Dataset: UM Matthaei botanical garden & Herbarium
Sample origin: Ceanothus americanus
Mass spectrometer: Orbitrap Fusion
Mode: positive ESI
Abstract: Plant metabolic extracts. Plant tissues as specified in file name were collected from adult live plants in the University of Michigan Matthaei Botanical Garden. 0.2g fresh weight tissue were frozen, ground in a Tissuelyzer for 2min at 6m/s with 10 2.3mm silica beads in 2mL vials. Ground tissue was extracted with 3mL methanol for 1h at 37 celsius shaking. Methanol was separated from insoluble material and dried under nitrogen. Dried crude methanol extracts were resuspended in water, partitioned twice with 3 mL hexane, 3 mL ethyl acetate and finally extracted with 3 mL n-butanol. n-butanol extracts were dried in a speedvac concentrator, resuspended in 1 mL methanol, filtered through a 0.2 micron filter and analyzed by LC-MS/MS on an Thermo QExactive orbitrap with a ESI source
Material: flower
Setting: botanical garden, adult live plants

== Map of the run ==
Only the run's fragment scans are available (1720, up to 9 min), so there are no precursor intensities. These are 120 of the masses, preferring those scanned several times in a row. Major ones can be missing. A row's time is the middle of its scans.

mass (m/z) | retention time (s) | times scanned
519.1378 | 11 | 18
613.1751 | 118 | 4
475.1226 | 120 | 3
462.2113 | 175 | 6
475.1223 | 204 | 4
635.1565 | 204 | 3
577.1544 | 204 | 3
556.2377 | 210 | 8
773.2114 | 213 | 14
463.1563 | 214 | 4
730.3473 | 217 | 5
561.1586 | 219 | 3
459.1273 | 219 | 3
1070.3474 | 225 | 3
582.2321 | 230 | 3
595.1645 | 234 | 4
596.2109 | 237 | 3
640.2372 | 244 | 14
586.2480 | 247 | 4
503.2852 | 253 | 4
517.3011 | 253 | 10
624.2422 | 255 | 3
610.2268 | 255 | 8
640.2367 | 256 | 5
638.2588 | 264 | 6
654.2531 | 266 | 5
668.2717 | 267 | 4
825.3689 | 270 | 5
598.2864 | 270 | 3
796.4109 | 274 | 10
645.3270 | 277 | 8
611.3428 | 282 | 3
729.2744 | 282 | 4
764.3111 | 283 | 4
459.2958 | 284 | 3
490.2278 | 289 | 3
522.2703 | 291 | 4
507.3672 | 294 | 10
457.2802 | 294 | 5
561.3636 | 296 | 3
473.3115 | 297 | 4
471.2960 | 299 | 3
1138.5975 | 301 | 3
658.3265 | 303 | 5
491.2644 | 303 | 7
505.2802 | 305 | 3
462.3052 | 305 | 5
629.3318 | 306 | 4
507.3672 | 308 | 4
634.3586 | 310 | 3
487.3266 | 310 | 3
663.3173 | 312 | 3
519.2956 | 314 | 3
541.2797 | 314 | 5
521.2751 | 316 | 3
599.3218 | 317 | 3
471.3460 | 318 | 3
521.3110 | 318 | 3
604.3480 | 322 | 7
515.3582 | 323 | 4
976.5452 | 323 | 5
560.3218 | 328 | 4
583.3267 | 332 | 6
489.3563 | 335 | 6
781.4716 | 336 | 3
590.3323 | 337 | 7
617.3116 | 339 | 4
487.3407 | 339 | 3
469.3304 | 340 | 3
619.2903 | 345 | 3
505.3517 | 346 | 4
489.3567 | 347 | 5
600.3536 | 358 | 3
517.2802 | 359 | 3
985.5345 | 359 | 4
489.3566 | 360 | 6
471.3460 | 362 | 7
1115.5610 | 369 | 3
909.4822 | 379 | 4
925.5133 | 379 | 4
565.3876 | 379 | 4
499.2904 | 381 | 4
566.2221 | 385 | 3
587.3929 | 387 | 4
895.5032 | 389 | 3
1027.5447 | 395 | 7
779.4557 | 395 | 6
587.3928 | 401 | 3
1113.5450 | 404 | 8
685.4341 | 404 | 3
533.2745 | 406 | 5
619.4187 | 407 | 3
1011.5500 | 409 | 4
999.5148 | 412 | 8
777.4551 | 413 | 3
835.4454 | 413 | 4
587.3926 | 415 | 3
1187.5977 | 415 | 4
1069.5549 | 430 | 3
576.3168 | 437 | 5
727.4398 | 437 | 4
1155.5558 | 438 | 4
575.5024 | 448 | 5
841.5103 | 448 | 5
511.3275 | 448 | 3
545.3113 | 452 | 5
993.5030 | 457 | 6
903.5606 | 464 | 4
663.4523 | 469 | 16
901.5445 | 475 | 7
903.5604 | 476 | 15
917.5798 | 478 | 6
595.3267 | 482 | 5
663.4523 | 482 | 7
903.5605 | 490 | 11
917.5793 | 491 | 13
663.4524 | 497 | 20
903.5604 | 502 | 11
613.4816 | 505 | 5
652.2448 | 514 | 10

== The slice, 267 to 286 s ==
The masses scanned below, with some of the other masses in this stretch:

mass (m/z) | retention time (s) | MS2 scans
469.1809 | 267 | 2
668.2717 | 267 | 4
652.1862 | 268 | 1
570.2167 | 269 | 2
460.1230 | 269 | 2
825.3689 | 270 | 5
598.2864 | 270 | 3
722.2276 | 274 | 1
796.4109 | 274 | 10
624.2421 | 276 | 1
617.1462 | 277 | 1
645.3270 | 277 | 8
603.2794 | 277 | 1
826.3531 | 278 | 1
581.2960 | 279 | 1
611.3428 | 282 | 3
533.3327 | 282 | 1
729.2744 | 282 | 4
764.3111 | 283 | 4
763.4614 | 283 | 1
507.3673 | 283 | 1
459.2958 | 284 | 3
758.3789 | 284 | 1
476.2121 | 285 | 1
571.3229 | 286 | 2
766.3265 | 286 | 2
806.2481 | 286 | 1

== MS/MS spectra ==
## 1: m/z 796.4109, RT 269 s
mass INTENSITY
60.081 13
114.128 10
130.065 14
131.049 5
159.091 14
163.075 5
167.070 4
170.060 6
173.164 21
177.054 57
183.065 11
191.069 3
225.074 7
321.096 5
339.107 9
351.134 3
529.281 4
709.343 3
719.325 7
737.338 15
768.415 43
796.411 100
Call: Mass differences fit CO to 768.415, C3H9N to 737.338. Fragments with one fitting formula: 159.091 C10H11N2+, 130.065 C9H8N+, 114.128 C7H16N+, 60.081 C3H10N+. No formula scored well. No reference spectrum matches.

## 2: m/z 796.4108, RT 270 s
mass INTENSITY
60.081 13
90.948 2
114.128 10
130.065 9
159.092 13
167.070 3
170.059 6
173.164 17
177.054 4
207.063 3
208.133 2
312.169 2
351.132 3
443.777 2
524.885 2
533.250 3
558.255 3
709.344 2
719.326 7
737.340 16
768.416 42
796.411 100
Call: Mass differences fit CO to 768.416. Fragments with one fitting formula: 159.092 C10H11N2+, 130.065 C9H8N+, 114.128 C7H16N+, 60.081 C3H10N+. No formula scored well. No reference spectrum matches.

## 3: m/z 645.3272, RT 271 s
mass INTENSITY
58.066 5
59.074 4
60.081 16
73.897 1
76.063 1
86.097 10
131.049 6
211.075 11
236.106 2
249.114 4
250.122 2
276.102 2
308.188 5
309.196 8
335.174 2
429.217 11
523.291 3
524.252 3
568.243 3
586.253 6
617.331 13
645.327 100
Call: Mass differences fit CO to 617.331, C3H9N to 586.253. Fragments with one fitting formula: 86.097 C5H12N+, 60.081 C3H10N+, 58.066 C3H8N+. No formula scored well. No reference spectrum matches.

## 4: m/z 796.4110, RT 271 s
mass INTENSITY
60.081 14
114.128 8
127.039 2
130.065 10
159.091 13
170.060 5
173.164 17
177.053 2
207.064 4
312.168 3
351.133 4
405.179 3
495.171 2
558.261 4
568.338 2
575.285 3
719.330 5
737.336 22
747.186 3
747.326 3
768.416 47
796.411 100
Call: Mass differences fit CO to 768.416, C3H9N to 737.336. Fragments with one fitting formula: 159.091 C10H11N2+, 130.065 C9H8N+, 114.128 C7H16N+, 60.081 C3H10N+. No formula scored well. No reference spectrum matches.

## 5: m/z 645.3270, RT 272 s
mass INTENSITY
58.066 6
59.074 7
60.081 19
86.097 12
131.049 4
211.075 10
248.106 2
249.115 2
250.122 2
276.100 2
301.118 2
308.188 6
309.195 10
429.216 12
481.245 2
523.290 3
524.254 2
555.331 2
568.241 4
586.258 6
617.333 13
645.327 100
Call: Mass differences fit CO to 617.333. Fragments with one fitting formula: 86.097 C5H12N+, 60.081 C3H10N+, 58.066 C3H8N+. No formula scored well. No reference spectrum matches.

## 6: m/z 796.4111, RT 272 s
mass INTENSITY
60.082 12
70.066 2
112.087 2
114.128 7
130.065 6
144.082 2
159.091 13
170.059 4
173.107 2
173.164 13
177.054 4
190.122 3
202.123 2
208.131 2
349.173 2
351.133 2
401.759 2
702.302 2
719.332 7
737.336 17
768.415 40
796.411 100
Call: Mass differences fit CO to 768.415, C3H9N to 737.336. Fragments with one fitting formula: 159.091 C10H11N2+, 130.065 C9H8N+, 114.128 C7H16N+, 112.087 C5H10N3+, 60.082 C3H10N+. No formula scored well. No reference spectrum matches.

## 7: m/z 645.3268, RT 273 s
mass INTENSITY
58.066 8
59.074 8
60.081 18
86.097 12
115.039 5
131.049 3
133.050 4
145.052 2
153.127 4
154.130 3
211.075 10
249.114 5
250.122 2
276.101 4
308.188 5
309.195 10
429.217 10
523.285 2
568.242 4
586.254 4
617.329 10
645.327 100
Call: Mass differences fit C3H9N to 586.254. Fragments with one fitting formula: 115.039 C5H7O3+, 86.097 C5H12N+, 60.081 C3H10N+, 58.066 C3H8N+. No formula scored well. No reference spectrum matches.

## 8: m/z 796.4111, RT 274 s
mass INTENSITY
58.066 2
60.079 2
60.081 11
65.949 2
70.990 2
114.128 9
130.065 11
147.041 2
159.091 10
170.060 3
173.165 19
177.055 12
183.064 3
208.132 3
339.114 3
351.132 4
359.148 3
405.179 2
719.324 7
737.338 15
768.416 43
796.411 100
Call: Mass differences fit CO to 768.416, C3H9N to 737.338. Fragments with one fitting formula: 173.165 C9H21N2O+, 159.091 C10H11N2+, 130.065 C9H8N+, 114.128 C7H16N+, 60.081 C3H10N+. No formula scored well. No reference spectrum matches.

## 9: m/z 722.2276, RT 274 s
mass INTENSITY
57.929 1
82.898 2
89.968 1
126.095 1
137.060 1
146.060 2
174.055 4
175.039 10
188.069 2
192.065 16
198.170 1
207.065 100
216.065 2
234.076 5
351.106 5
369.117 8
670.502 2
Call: Tentative composition C33H40NO17+.

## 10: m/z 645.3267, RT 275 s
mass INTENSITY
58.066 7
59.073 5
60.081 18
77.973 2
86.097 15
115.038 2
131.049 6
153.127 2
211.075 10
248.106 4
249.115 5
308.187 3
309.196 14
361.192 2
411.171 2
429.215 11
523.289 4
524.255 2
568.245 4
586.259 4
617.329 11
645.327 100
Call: Fragments with one fitting formula: 115.038 C5H7O3+, 86.097 C5H12N+, 60.081 C3H10N+, 58.066 C3H8N+. No formula scored well. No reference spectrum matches.

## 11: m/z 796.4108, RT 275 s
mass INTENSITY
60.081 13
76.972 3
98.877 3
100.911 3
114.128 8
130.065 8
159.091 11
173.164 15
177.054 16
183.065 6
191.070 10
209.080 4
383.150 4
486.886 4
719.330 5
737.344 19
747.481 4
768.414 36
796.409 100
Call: Mass differences fit CO to 768.414. Fragments with one fitting formula: 159.091 C10H11N2+, 130.065 C9H8N+, 114.128 C7H16N+, 60.081 C3H10N+. No formula scored well. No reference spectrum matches.

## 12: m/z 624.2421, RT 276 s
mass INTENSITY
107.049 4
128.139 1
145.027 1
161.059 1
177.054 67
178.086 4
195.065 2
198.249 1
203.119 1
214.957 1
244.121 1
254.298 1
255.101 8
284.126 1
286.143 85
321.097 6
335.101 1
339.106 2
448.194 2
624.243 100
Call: Fragments with one fitting formula: 107.049 C7H7O+. Tentative formulas, best first: C26H43NO14P+ 0.86. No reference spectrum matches.

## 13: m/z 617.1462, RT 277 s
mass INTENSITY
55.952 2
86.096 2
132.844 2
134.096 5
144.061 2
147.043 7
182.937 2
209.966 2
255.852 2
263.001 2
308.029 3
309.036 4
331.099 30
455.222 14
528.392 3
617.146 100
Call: C27H30NaO15+; most likely C27H30O15 as [M+Na]+. No structure assigned. A better scan would help confirm this.

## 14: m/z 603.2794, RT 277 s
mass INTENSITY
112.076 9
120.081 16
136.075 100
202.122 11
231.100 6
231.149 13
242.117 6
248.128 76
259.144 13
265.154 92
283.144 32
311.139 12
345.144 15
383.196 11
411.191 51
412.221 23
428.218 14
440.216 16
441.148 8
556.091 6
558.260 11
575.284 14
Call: Mass differences fit CO to 575.284. C33H39N4O7+; most likely C33H38N4O7 as [M+H]+. No structure assigned. A better scan would help confirm this.

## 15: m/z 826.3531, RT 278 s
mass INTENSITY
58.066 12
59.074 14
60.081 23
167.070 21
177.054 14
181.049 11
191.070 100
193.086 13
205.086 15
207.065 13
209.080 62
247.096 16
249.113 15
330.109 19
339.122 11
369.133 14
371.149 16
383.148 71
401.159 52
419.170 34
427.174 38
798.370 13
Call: The ion is C39H56NO18+.

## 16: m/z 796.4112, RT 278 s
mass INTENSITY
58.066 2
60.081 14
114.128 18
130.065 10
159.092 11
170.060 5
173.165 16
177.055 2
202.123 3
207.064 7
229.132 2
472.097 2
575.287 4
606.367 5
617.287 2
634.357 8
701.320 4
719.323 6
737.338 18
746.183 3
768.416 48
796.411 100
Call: Mass differences fit CO to 768.416, C3H9N to 737.338, C6H10O5 to 634.357. Fragments with one fitting formula: 159.092 C10H11N2+, 130.065 C9H8N+, 114.128 C7H16N+, 60.081 C3H10N+. No formula scored well. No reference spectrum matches.

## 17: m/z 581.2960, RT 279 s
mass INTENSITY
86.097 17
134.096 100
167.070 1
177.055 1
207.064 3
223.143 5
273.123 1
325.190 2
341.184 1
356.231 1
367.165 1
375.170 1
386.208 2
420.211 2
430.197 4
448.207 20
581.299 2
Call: Fragments with one fitting formula: 134.096 C9H12N+, 86.097 C5H12N+. No formula scored well. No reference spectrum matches.

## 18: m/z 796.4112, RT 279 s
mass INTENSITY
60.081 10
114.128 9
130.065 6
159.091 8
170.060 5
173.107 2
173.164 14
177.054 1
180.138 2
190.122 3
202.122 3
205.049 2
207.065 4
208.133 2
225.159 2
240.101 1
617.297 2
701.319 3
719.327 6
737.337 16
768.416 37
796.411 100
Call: Mass differences fit CO to 768.416, C3H9N to 737.337. Fragments with one fitting formula: 173.107 C11H13N2+, 159.091 C10H11N2+, 130.065 C9H8N+, 114.128 C7H16N+, 60.081 C3H10N+. No formula scored well. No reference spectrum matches.

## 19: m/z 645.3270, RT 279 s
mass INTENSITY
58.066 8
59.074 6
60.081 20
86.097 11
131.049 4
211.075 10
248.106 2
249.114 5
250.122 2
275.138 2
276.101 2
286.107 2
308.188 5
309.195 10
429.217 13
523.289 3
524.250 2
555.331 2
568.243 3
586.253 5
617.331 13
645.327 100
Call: Mass differences fit CO to 617.331, C3H9N to 586.253. Fragments with one fitting formula: 86.097 C5H12N+, 60.081 C3H10N+, 58.066 C3H8N+. No formula scored well. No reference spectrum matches.

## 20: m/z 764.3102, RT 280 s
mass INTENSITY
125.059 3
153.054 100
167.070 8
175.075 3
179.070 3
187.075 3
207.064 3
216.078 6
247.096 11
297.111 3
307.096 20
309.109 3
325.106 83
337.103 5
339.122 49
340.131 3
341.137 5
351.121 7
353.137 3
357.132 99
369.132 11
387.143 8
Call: [M+NH4]+ of C37H46O16; a weak lead is COc1cc(C(O)C(CO)Oc2c(OC)cc(C3Oc4c(OC)cc(C=CCO)cc4C3COC3OC(CO)C(O)C(O)C3O)cc2OC)ccc1O or something close to it.
Possible structures for C37H46O16 [M+NH4]+ (probability): COc1cc(C(O)C(CO)Oc2c(OC)cc(C3Oc4c(OC)cc(C=CCO)cc4C3COC3OC(CO)C(O)C(O)C3O)cc2OC)ccc1O (13%); COc1cc(C(O)C(CO)Oc2c(OC)cc(C3Oc4c(OC)cc(C=CCO)cc4C3CO)cc2OC)ccc1OC1OC(CO)C(O)C(O)C1O (in silico) (3%); not listed (84%)

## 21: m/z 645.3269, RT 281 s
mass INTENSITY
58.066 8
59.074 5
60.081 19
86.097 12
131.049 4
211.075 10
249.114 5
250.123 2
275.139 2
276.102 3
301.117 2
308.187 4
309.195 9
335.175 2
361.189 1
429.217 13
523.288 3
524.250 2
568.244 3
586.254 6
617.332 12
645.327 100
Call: Mass differences fit CO to 617.332, C3H9N to 586.254. Fragments with one fitting formula: 86.097 C5H12N+, 60.081 C3H10N+, 58.066 C3H8N+. No formula scored well. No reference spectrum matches.

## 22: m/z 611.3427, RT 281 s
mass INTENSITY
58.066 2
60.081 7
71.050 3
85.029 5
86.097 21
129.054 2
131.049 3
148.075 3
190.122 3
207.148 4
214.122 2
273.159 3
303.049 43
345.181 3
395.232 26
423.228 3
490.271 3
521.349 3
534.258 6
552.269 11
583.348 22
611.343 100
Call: Mass differences fit CO to 583.348, C3H9N to 552.269. Fragments with one fitting formula: 86.097 C5H12N+, 85.029 C4H5O2+, 71.050 C4H7O+, 60.081 C3H10N+. No formula scored well. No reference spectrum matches.

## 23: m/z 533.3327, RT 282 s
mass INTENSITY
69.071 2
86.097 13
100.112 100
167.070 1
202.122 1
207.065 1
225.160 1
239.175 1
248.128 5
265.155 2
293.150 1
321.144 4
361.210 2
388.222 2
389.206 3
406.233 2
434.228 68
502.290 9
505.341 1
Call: C28H45N4O6+; most likely C28H44N4O6 as [M+H]+. No structure assigned.
Possible structures for C28H44N4O6 [M+H]+ (probability): CCC(C)C(NC)C(=O)NC1C(=O)NC(CC(C)C)C(=O)NC(C(=O)O)Cc2ccc(cc2)OC1C(C)C (in silico) (6%); CNC(CC(C)C)C(=O)NC1C(=O)NC(CC(C)C)C(=O)NC(C(=O)O)Cc2ccc(cc2)OC1C(C)C (in silico) (4%); not listed (90%)

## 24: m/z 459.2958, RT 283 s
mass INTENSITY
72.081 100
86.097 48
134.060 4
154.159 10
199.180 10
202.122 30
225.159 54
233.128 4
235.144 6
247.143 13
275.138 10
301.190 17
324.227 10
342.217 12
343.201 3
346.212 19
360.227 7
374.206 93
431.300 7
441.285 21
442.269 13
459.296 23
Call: C25H39N4O4+; most likely C25H38N4O4 as [M+H]+. No structure assigned.
Possible structures for C25H38N4O4 [M+H]+ (probability): CC(C)CC(N)C(=O)NC1C(=O)NC(C(C)C)C(=O)NC=Cc2ccc(cc2)OC1C(C)C (in silico) (10%); CC(C)CC1NC(=O)C(NC(=O)C(N)C(C)C)C(C(C)C)Oc2ccc(cc2)C=CNC1=O (in silico) (4%); not listed (86%)

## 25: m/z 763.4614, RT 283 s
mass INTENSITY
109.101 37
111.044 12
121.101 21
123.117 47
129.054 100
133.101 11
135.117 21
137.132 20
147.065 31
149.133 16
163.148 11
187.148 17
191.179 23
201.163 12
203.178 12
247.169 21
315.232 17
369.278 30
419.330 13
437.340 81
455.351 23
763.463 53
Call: The ion is C42H67O12+.

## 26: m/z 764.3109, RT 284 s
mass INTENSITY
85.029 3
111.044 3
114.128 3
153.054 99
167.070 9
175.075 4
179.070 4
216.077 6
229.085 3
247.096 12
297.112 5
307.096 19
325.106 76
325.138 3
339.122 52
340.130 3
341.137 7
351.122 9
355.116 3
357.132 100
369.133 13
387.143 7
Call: [M+NH4]+ of C37H46O16; a weak lead is COc1cc(C(O)C(CO)Oc2c(OC)cc(C3Oc4c(OC)cc(C=CCO)cc4C3COC3OC(CO)C(O)C(O)C3O)cc2OC)ccc1O or something close to it. Likely class: 2-arylbenzofuran flavonoids.
Possible structures for C37H46O16 [M+NH4]+ (probability): COc1cc(C(O)C(CO)Oc2c(OC)cc(C3Oc4c(OC)cc(C=CCO)cc4C3COC3OC(CO)C(O)C(O)C3O)cc2OC)ccc1O (13%); COc1cc(C(O)C(CO)Oc2c(OC)cc(C3Oc4c(OC)cc(C=CCO)cc4C3CO)cc2OC)ccc1OC1OC(CO)C(O)C(O)C1O (in silico) (3%); not listed (84%)

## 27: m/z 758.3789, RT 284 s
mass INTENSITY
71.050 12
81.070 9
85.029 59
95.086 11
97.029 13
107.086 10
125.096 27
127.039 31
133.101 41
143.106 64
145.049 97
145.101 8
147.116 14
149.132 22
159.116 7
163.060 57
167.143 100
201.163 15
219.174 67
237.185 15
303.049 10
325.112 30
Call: Fragments with one fitting formula: 149.132 C11H17+, 147.116 C11H15+, 133.101 C10H13+, 97.029 C5H5O2+, 85.029 C4H5O2+. No formula scored well. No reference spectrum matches.

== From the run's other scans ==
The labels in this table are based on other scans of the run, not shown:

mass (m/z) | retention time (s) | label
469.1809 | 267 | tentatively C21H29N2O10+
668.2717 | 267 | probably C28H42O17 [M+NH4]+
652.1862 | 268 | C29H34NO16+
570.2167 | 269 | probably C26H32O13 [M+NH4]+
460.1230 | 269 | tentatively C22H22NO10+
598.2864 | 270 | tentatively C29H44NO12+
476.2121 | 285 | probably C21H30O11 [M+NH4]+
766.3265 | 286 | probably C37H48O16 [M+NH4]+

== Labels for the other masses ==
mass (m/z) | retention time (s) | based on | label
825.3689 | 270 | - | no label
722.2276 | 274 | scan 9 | tentatively C33H40NO17+
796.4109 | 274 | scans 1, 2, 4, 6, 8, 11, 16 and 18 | no label
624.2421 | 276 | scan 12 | no label
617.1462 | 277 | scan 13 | probably C27H30O15 [M+Na]+
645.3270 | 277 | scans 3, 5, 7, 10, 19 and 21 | no label
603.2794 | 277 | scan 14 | probably C33H38N4O7 [M+H]+
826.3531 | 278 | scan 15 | C39H56NO18+
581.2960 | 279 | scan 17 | no label
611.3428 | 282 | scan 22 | no label
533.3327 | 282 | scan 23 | probably C28H44N4O6 [M+H]+
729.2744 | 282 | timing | probably [M+H-H2O]+ of the molecule that gives 764.3111 (C37H46O16)
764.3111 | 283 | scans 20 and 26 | tentatively COc1cc(C(O)C(CO)Oc2c(OC)cc(C3Oc4c(OC)cc(C=CCO)cc4C3COC3OC(CO)C(O)C(O)C3O)cc2OC)ccc1O or an isomer, C37H46O16 [M+NH4]+
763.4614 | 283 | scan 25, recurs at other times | C42H67O12+ (perhaps background, or a peak's tail)
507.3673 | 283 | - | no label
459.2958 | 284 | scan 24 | probably C25H38N4O4 [M+H]+
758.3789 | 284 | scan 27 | no label
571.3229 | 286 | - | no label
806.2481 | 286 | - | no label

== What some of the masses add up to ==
- At 283 s, 2 masses probably come from one molecule, tentatively COc1cc(C(O)C(CO)Oc2c(OC)cc(C3Oc4c(OC)cc(C=CCO)cc4C3COC3OC(CO)C(O)C(O)C3O)cc2OC)ccc1O or an isomer (C37H46O16): 764.3111 [M+NH4]+ and 729.2744 [M+H-H2O]+.